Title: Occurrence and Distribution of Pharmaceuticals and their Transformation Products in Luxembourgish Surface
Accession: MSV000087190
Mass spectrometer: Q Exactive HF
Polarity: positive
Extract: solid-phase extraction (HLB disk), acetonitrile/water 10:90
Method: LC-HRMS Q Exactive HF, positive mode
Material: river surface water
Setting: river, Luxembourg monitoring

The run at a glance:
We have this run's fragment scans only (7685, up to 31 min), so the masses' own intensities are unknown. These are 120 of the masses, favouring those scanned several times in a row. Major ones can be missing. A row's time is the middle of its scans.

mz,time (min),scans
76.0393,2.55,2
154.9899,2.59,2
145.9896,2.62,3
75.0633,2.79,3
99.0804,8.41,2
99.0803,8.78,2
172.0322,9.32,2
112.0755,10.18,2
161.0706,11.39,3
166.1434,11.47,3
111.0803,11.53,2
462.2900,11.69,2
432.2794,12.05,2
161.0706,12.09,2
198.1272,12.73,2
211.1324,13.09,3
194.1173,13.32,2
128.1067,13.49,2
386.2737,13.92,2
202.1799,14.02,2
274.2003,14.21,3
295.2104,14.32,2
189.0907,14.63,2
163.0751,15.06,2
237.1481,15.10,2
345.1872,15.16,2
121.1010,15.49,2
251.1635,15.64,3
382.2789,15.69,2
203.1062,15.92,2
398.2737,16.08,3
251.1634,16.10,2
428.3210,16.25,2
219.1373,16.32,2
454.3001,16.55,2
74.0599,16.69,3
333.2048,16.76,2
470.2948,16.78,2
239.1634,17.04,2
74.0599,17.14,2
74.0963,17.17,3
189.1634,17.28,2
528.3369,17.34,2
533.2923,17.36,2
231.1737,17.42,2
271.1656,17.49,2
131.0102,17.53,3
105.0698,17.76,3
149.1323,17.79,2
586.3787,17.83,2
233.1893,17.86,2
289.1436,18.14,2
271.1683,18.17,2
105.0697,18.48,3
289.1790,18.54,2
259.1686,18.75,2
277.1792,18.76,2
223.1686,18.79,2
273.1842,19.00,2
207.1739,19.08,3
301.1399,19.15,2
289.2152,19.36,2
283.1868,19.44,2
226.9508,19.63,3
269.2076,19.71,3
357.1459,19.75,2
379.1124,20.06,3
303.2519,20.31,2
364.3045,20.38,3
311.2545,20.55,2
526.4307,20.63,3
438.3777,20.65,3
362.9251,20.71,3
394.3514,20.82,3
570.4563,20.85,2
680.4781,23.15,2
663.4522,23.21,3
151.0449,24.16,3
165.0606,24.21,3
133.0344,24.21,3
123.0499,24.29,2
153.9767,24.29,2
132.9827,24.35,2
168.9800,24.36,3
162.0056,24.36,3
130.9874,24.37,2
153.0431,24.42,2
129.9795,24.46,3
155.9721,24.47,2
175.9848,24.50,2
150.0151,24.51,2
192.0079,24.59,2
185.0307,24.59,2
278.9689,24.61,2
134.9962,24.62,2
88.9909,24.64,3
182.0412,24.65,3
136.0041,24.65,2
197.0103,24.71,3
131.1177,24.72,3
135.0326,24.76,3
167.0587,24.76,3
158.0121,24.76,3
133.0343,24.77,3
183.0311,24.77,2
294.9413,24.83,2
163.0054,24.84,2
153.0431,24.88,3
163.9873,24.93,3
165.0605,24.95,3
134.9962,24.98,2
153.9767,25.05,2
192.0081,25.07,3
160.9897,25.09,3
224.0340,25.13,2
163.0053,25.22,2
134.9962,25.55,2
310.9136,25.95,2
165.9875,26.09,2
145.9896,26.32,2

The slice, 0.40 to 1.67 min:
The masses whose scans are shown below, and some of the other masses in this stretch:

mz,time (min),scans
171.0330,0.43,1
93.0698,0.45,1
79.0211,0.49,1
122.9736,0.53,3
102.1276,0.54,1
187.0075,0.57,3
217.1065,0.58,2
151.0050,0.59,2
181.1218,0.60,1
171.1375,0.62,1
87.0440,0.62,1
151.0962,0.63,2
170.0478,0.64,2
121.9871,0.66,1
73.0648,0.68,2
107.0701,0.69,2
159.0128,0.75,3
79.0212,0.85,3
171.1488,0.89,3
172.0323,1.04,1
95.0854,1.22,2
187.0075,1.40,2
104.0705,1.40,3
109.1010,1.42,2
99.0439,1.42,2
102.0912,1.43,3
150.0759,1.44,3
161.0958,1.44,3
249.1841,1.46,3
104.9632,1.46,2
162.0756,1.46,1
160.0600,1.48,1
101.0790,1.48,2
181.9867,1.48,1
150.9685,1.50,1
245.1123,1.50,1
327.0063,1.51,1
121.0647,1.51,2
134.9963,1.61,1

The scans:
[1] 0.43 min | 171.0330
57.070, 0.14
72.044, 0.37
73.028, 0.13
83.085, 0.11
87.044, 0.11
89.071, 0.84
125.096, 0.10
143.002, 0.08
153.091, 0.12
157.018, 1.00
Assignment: Likely calcium adduct ion: CaC6H11O3+. Confidence 0.57.

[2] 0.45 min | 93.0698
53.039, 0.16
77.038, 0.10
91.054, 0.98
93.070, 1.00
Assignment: The ion is C7H9+.

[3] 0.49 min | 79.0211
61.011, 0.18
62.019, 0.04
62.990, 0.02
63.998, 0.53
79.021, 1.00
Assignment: Dimethyl sulfoxide, C[S+](C)[O-]; C2H6OS, [M+H]+. No standard was run. Confidence 0.90.
Candidates for C2H6OS [M+H]+, with the chance of each: Dimethyl sulfoxide, C[S+](C)[O-], p=0.90; something else, p=0.10
Peak formulas, by exact mass: 61.011: C2H5S+ loss of H2O; 79.021: C2H7OS+ precursor

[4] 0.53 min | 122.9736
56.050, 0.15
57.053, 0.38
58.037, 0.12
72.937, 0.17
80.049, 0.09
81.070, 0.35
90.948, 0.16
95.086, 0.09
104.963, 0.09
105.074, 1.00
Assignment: Losses from the precursor: CH4O to 90.948. Formula: undetermined. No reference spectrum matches.

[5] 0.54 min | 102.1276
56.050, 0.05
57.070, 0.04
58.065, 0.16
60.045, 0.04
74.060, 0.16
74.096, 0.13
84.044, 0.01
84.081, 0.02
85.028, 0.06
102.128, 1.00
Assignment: Tentatively Triethylamine, CCN(CC)CC (C6H15N, [M+H]+). Confidence 0.56. Class: Organonitrogen compounds.
Candidates for C6H15N [M+H]+, with the chance of each: Triethylamine, CCN(CC)CC, p=0.56; something else, p=0.44
Peak formulas, by exact mass: 57.070: C4H9+ loss of C2H7N; 58.065: C3H8N+ loss of C3H8; 74.096: C4H12N+ loss of C2H4; 102.128: C6H16N+ precursor

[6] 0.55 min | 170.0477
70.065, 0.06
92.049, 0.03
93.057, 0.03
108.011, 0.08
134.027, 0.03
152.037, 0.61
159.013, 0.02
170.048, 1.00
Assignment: Tentatively 2-(2-hydroxyethylamino)ethanesulfonic acid, O=S(=O)(O)CCNCCO (C4H11NO4S, [M+H]+). Confidence 0.58.
Candidates for C4H11NO4S [M+H]+, with the chance of each: 2-(2-hydroxyethylamino)ethanesulfonic acid, O=S(=O)(O)CCNCCO, p=0.58; something else, p=0.42
Peak formulas, by exact mass: 70.065: C4H8N+; 108.011: C2H6NO2S+ loss of C2H6O2; 134.027: C4H8NO2S+ loss of 2 H2O; 152.037: C4H10NO3S+ loss of H2O; 170.048: C4H12NO4S+ precursor

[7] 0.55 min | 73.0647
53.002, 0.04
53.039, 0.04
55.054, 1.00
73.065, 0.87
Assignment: Likely formula C4H8O ([M+H]+, ion C4H9O+). Confidence 0.95. Class: Organooxygen compounds.
Candidates for C4H8O [M+H]+, with the chance of each: Butanone, CCC(C)=O, p=0.47; 2-methylpropanal, CC(C)C=O, p=0.11; something else, p=0.42
Peak formulas, by exact mass: 55.054: C4H7+ loss of H2O; 73.065: C4H9O+ precursor

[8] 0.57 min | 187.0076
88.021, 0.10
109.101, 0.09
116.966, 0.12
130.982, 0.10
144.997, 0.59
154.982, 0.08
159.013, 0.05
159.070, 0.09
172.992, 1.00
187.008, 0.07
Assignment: Losses from the precursor: C2H2O to 144.997. Formula: undetermined. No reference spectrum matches.

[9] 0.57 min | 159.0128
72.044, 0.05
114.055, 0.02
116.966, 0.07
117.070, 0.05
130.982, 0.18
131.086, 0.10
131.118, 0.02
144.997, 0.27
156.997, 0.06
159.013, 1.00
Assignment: Losses from the precursor: C2H4 to 130.982, C3H6 to 116.966. Formula: undetermined. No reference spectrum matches.

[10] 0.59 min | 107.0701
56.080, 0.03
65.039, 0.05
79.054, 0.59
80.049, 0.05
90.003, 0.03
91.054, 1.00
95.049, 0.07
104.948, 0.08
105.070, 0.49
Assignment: Formula: undetermined. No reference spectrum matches.

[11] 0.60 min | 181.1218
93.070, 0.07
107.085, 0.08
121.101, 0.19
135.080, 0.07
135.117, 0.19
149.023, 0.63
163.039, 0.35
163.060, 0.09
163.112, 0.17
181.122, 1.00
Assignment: The ion is C11H17O2+.

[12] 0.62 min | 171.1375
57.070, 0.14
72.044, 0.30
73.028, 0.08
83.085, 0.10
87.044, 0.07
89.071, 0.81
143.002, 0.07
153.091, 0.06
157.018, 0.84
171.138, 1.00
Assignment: Likely formula C10H18O2 ([M+H]+, ion C10H19O2+).

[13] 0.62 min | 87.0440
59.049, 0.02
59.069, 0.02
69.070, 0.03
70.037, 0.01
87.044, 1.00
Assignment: Likely formula C4H6O2 ([M+H]+, ion C4H7O2+).

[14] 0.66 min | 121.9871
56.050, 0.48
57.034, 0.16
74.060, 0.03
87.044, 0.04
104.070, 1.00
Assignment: Formula: undetermined. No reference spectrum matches.

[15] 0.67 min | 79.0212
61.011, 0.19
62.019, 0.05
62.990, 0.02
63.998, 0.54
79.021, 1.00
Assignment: Dimethyl sulfoxide, C[S+](C)[O-]; C2H6OS, [M+H]+. No standard was run. Confidence 0.90.
Candidates for C2H6OS [M+H]+, with the chance of each: Dimethyl sulfoxide, C[S+](C)[O-], p=0.90; something else, p=0.10
Peak formulas, by exact mass: 61.011: C2H5S+ loss of H2O; 79.021: C2H7OS+ precursor

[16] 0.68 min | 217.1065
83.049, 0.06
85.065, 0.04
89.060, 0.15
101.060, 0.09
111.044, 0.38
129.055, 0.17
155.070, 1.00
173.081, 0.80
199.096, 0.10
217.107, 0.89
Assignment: Tentatively Lactone G (AA-DEG), O=C1CCCCC(=O)OCCOCCO1 or a related isomer (C10H16O5, [M+H]+). Confidence 0.62.
Candidates for C10H16O5 [M+H]+, with the chance of each: Lactone G (AA-DEG), O=C1CCCCC(=O)OCCOCCO1, p=0.47; something else, p=0.53
Peak formulas, by exact mass: 83.049: C5H7O+; 85.065: C5H9O+; 89.060: C4H9O2+; 101.060: C5H9O2+; 111.044: C6H7O2+; 129.055: C6H9O3+ loss of C4H8O2; 155.070: C8H11O3+ loss of C2H6O2; 173.081: C8H13O4+ loss of C2H4O; 199.096: C10H15O4+ loss of H2O; 217.107: C10H17O5+ precursor

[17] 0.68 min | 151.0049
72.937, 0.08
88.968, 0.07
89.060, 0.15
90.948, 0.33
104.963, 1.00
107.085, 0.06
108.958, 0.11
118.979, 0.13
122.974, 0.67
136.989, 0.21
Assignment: Likely inorganic or metal-containing ion. Confidence 0.80.

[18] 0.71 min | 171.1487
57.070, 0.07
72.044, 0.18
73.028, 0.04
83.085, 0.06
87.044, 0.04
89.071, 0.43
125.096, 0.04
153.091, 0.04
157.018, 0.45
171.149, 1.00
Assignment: Tentative composition C9H19N2O+. Confidence 0.81.
Peak formulas, by exact mass: 57.070: C4H9+; 72.044: C3H6NO+ loss of C6H13N; 83.085: C6H11+ loss of C3H8N2O; 89.071: C3H9N2O+ loss of C6H10; 125.096: C8H13O+ loss of CH6N2; 171.149: C9H19N2O+ precursor

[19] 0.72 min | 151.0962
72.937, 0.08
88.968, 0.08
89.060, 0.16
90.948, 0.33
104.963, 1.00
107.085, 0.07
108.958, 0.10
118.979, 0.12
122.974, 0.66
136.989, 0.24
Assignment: Likely formula C6H14O4 ([M+H]+, ion C6H15O4+). Some main peaks are unassigned, so the spectrum may be mixed.

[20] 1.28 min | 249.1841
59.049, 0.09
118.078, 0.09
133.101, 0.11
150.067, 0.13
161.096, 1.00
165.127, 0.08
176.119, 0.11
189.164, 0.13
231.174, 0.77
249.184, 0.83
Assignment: The ion is C16H25O2+. Confidence 1.00.
Peak formulas, by exact mass: 59.049: C3H7O+; 133.101: C10H13+; 161.096: C11H13O+ loss of C5H12O; 165.127: C11H17O+ loss of C5H8O; 189.164: C14H21+ loss of C2H4O2; 231.174: C16H23O+ loss of H2O; 249.184: C16H25O2+ precursor

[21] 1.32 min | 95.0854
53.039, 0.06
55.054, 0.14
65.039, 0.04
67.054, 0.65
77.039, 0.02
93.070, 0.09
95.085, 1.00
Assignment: The ion is C7H11+. Confidence 1.00.
Candidates for C7H12O [M+H-H2O]+, with the chance of each: 2E,4Z-Heptadien-1-ol, CCC=CC=CCO, p=0.11; something else, p=0.89
Peak formulas, by exact mass: 53.039: C4H5+ loss of C3H6; 55.054: C4H7+ loss of C3H4; 65.039: C5H5+ loss of C2H6; 67.054: C5H7+ loss of C2H4; 95.085: C7H11+ precursor

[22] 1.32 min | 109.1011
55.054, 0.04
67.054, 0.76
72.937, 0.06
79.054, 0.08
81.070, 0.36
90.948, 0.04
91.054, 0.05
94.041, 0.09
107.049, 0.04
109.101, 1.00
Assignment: The ion is C8H13+. Confidence 1.00.
Peak formulas, by exact mass: 55.054: C4H7+ loss of C4H6; 67.054: C5H7+ loss of C3H6; 79.054: C6H7+ loss of C2H6; 81.070: C6H9+ loss of C2H4; 109.101: C8H13+ precursor

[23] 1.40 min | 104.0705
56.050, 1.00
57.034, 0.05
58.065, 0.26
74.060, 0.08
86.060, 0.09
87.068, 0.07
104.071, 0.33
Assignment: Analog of threonine (CC(O)C(N)C(=O)O); mass difference -15.9949, -O. Likely C4H9NO2, observed as [M+H]+. Reads as one oxygen fewer (a deoxy form). The link is tentative.
Peak formulas, by exact mass: 56.050: C3H6N+ loss of CH4O2; 57.034: C3H5O+ loss of CH5NO; 58.065: C3H8N+ loss of CH2O2; 74.060: C3H8NO+ loss of CH2O; 86.060: C4H8NO+ loss of H2O; 104.071: C4H10NO2+ precursor

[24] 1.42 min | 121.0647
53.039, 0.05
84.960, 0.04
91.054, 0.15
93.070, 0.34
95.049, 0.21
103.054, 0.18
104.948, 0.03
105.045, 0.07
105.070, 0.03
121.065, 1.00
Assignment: The ion is C8H9O+. Confidence 1.00.
Peak formulas, by exact mass: 53.039: C4H5+ loss of C4H4O; 91.054: C7H7+ loss of CH2O; 93.070: C7H9+ loss of CO; 95.049: C6H7O+ loss of C2H2; 103.054: C8H7+ loss of H2O; 121.065: C8H9O+ precursor

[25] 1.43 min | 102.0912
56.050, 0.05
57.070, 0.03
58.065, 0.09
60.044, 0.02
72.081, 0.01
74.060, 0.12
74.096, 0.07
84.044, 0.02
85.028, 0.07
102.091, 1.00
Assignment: The ion is C5H12NO+. Confidence 1.00. Class: Carboxylic acids and derivatives.
Peak formulas, by exact mass: 56.050: C3H6N+ loss of C2H6O; 57.070: C4H9+ loss of CH3NO; 58.065: C3H8N+ loss of C2H4O; 60.044: C2H6NO+ loss of C3H6; 72.081: C4H10N+ loss of CH2O; 74.060: C3H8NO+ loss of C2H4; 74.096: C4H12N+ loss of CO; 102.091: C5H12NO+ precursor

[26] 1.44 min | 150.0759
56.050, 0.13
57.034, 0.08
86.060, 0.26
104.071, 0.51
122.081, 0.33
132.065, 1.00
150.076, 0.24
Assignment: Likely formula C5H11NO4 ([M+H]+, ion C5H12NO4+). Confidence 0.99. Class: Carboxylic acids and derivatives.
Candidates for C5H11NO4 [M+H]+, with the chance of each: N-[1,3-dihydroxy-2-(hydroxymethyl)propan-2-yl]formamide, O=CNC(CO)(CO)CO, p=0.48; N-(2,3,4-trihydroxybutyl)formamide, O=CNCC(O)C(O)CO, p=0.10; something else, p=0.42
Peak formulas, by exact mass: 56.050: C3H6N+ loss of C2H6O4; 57.034: C3H5O+ loss of C2H7NO3; 86.060: C4H8NO+ loss of CH2O2 + H2O; 104.071: C4H10NO2+ loss of CH2O2; 122.081: C4H12NO3+ loss of CO; 132.065: C5H10NO3+ loss of H2O; 150.076: C5H12NO4+ precursor

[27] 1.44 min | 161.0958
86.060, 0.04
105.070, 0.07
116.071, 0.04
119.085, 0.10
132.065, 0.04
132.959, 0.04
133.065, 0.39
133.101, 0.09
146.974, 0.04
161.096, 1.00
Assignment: The ion is C11H13O+. Confidence 1.00.
Peak formulas, by exact mass: 105.070: C8H9+ loss of C3H4O; 119.085: C9H11+ loss of C2H2O; 133.065: C9H9O+ loss of C2H4; 133.101: C10H13+ loss of CO; 161.096: C11H13O+ precursor

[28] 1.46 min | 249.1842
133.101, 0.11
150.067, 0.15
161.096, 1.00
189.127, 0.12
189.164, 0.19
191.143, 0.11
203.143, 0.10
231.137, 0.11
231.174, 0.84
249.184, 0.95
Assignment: The ion is C16H25O2+. Confidence 1.00.
Peak formulas, by exact mass: 133.101: C10H13+; 161.096: C11H13O+ loss of C5H12O; 189.127: C13H17O+ loss of C3H8O; 189.164: C14H21+ loss of C2H4O2; 191.143: C13H19O+ loss of C3H6O; 203.143: C14H19O+ loss of C2H6O; 231.174: C16H23O+ loss of H2O; 249.184: C16H25O2+ precursor

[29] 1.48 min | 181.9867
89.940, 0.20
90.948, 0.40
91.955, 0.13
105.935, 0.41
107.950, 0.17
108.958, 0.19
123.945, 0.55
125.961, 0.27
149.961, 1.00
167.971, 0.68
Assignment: Likely inorganic or metal-containing ion. Confidence 0.80.

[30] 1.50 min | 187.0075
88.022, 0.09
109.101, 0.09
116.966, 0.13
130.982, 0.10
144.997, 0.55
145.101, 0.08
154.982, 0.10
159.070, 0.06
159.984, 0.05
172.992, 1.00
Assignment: Losses from the precursor: C2H2O to 144.997. Formula: undetermined. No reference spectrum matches.

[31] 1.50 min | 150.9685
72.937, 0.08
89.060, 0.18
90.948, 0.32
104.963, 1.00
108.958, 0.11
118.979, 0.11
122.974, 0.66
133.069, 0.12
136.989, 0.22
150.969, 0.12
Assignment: Likely inorganic or metal-containing ion. Confidence 0.80.

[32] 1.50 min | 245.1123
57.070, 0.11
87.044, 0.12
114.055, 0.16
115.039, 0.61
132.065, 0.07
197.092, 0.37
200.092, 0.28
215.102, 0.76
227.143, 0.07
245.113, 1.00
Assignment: Losses from the precursor: CH2O to 215.102, CH3NO to 200.092. Tentative formulas, best first: C10H17N2O5+, score 0.89. If right, neutral C10H16N2O5, [M+H]+. Assuming C10H17N2O5+: assigned ions: 215.102 C9H15N2O4+, 200.092 C9H14NO4+, 197.092 C9H13N2O3+, 132.065 C5H10NO3+, 115.039 C5H7O3+, 114.055 C5H8NO2+, 87.044 C4H7O2+, 57.070 C4H9+. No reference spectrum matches.

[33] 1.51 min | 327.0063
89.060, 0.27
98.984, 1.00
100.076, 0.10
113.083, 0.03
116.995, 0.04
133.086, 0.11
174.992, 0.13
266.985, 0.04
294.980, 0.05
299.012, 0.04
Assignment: The ion is C9H19Cl3O4P+. This scan alone may not settle the call. Confidence 0.92.
Candidates for C9H18Cl3O4P [M+H]+, with the chance of each: Tris(1-chloro-2-propyl)phosphate, CC(CCl)OP(=O)(OC(C)CCl)OC(C)CCl, p=0.22; bis(1-chloropropan-2-yl) 2-chloropropyl phosphate, CC(Cl)COP(=O)(OC(C)CCl)OC(C)CCl, p=0.04; Tris(2-chloropropyl) phosphate, CC(Cl)COP(=O)(OCC(C)Cl)OCC(C)Cl, p=0.03; something else, p=0.71
Peak formulas, by exact mass: 294.980: C8H15Cl3O3P+ loss of CH4O

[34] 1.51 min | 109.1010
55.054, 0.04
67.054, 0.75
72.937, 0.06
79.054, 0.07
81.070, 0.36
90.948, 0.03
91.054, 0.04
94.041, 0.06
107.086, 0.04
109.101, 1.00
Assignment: The ion is C8H13+. Confidence 1.00.
Peak formulas, by exact mass: 55.054: C4H7+ loss of C4H6; 67.054: C5H7+ loss of C3H6; 79.054: C6H7+ loss of C2H6; 81.070: C6H9+ loss of C2H4; 109.101: C8H13+ precursor

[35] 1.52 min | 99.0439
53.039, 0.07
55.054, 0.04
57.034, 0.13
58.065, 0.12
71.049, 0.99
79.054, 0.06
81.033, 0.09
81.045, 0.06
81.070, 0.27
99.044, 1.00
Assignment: The ion is C5H7O2+. Confidence 1.00.
Peak formulas, by exact mass: 53.039: C4H5+ loss of CH2O2; 57.034: C3H5O+ loss of C2H2O; 71.049: C4H7O+ loss of CO; 81.033: C5H5O+ loss of H2O; 99.044: C5H7O2+ precursor

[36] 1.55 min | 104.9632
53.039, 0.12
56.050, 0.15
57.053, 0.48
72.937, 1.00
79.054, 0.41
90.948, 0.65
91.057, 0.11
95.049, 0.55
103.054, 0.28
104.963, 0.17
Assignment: Likely iron adduct ion: FeCH5O2+. Confidence 0.97.

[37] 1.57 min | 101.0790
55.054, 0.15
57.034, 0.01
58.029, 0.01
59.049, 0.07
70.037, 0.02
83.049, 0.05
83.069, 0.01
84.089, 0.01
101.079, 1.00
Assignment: Losses from the precursor: CH5N to 70.037. Formula: undetermined. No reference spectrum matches.

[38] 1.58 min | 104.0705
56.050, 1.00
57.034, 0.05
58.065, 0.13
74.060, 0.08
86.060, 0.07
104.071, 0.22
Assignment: The ion is C4H10NO2+. Confidence 1.00.
Peak formulas, by exact mass: 56.050: C3H6N+ loss of CH4O2; 57.034: C3H5O+ loss of CH5NO; 58.065: C3H8N+ loss of CH2O2; 74.060: C3H8NO+ loss of CH2O; 86.060: C4H8NO+ loss of H2O; 104.071: C4H10NO2+ precursor

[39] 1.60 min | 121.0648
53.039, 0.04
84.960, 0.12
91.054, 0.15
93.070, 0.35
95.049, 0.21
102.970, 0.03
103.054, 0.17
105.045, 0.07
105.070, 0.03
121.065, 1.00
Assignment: The ion is C8H9O+. May be an in-source fragment. Confidence 1.00.
Peak formulas, by exact mass: 53.039: C4H5+ loss of C4H4O; 91.054: C7H7+ loss of CH2O; 93.070: C7H9+ loss of CO; 95.049: C6H7O+ loss of C2H2; 103.054: C8H7+ loss of H2O; 121.065: C8H9O+ precursor

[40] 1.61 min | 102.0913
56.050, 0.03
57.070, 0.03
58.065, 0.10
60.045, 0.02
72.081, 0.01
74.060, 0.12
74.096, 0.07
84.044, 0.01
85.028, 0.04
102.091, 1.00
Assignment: The ion is C5H12NO+. Confidence 1.00. Class: Carboxylic acids and derivatives.
Peak formulas, by exact mass: 56.050: C3H6N+ loss of C2H6O; 57.070: C4H9+ loss of CH3NO; 58.065: C3H8N+ loss of C2H4O; 60.045: C2H6NO+ loss of C3H6; 72.081: C4H10N+ loss of CH2O; 74.060: C3H8NO+ loss of C2H4; 74.096: C4H12N+ loss of CO; 102.091: C5H12NO+ precursor

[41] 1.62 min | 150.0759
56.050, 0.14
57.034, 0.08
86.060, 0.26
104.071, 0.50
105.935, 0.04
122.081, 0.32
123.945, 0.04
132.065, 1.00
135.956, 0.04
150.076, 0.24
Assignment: Likely formula C5H11NO4 ([M+H]+, ion C5H12NO4+). Confidence 0.99.
Candidates for C5H11NO4 [M+H]+, with the chance of each: N-[1,3-dihydroxy-2-(hydroxymethyl)propan-2-yl]formamide, O=CNC(CO)(CO)CO, p=0.24; N-(2,3,4-trihydroxybutyl)formamide, O=CNCC(O)C(O)CO, p=0.06; something else, p=0.70
Peak formulas, by exact mass: 56.050: C3H6N+ loss of C2H6O4; 57.034: C3H5O+ loss of C2H7NO3; 86.060: C4H8NO+ loss of CH2O2 + H2O; 104.071: C4H10NO2+ loss of CH2O2; 122.081: C4H12NO3+ loss of CO; 132.065: C5H10NO3+ loss of H2O; 150.076: C5H12NO4+ precursor

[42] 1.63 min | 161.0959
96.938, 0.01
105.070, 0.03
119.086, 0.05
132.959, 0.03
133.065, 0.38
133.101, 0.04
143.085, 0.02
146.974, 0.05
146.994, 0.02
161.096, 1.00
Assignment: The ion is C11H13O+. Confidence 1.00.
Peak formulas, by exact mass: 105.070: C8H9+ loss of C3H4O; 119.086: C9H11+ loss of C2H2O; 133.065: C9H9O+ loss of C2H4; 133.101: C10H13+ loss of CO; 143.085: C11H11+ loss of H2O; 161.096: C11H13O+ precursor

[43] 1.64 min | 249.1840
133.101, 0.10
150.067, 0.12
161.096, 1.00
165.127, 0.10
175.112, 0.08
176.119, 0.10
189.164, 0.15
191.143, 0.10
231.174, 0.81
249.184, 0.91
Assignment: The ion is C16H25O2+. Confidence 1.00.
Peak formulas, by exact mass: 133.101: C10H13+; 161.096: C11H13O+ loss of C5H12O; 165.127: C11H17O+ loss of C5H8O; 175.112: C12H15O+ loss of C4H10O; 189.164: C14H21+ loss of C2H4O2; 191.143: C13H19O+ loss of C3H6O; 231.174: C16H23O+ loss of H2O; 249.184: C16H25O2+ precursor

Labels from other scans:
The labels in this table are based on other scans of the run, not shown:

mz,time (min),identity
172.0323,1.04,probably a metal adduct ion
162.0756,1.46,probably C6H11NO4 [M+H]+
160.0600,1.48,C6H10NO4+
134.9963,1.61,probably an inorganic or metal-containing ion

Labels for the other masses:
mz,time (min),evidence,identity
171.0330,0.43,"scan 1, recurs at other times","probably a calcium adduct ion (perhaps background, or a peak's tail)"
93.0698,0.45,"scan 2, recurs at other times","probably C7H9+ (perhaps background, or a peak's tail)"
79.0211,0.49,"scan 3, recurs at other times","Dimethyl sulfoxide, C2H6OS [M+H]+, usually a lab contaminant (perhaps background, or a peak's tail)"
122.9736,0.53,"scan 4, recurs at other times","unassigned (perhaps background, or a peak's tail)"
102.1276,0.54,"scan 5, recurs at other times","tentatively Triethylamine, C6H15N [M+H]+, usually a lab contaminant (perhaps background, or a peak's tail)"
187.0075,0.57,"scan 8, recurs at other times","unassigned (perhaps background, or a peak's tail)"
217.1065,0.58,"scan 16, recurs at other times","tentatively Lactone G (AA-DEG) or an isomer, C10H16O5 [M+H]+, usually a lab contaminant (perhaps background, or a peak's tail)"
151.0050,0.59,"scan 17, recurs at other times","probably an inorganic or metal-containing ion (perhaps background, or a peak's tail)"
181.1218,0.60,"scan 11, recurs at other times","probably C11H17O2+ (perhaps background, or a peak's tail)"
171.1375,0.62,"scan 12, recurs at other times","probably C10H18O2 [M+H]+ (perhaps background, or a peak's tail)"
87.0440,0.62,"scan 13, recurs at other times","probably C4H6O2 [M+H]+ (perhaps background, or a peak's tail)"
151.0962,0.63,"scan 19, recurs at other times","probably C6H14O4 [M+H]+ (the spectrum may be mixed) (perhaps background, or a peak's tail)"
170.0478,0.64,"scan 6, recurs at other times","tentatively 2-(2-hydroxyethylamino)ethanesulfonic acid, C4H11NO4S [M+H]+ (perhaps background, or a peak's tail)"
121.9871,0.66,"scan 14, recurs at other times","unassigned (perhaps background, or a peak's tail)"
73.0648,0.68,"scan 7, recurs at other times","probably C4H8O [M+H]+ (perhaps background, or a peak's tail)"
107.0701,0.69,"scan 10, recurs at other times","unassigned (perhaps background, or a peak's tail)"
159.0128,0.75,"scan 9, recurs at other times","unassigned (perhaps background, or a peak's tail)"
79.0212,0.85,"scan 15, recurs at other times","Dimethyl sulfoxide, C2H6OS [M+H]+, usually a lab contaminant (perhaps background, or a peak's tail)"
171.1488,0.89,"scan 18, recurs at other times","tentatively C9H19N2O+ (perhaps background, or a peak's tail)"
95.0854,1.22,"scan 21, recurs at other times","C7H11+ (perhaps background, or a peak's tail)"
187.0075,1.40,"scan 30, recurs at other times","unassigned (perhaps background, or a peak's tail)"
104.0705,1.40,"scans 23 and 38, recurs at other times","probably C4H9NO2 [M+H]+ (perhaps background, or a peak's tail)"
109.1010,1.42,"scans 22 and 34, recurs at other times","C8H13+ (perhaps background, or a peak's tail)"
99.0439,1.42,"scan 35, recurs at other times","C5H7O2+ (perhaps background, or a peak's tail)"
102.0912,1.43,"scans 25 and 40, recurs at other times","C5H12NO+ (perhaps background, or a peak's tail)"
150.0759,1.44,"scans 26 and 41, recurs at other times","probably C5H11NO4 [M+H]+ (perhaps background, or a peak's tail)"
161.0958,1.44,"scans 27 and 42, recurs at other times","C11H13O+ (perhaps background, or a peak's tail)"
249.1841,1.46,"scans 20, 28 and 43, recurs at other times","C16H25O2+ (perhaps background, or a peak's tail)"
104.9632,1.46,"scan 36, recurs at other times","probably an iron adduct ion (perhaps background, or a peak's tail)"
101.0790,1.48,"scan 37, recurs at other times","unassigned (perhaps background, or a peak's tail)"
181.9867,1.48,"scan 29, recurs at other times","probably an inorganic or metal-containing ion (perhaps background, or a peak's tail)"
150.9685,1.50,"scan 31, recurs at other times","probably an inorganic or metal-containing ion (perhaps background, or a peak's tail)"
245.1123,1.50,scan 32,unassigned
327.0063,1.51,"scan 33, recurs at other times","probably C9H19Cl3O4P+ (perhaps background, or a peak's tail)"
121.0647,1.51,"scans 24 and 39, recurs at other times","C8H9O+ (perhaps background, or a peak's tail)"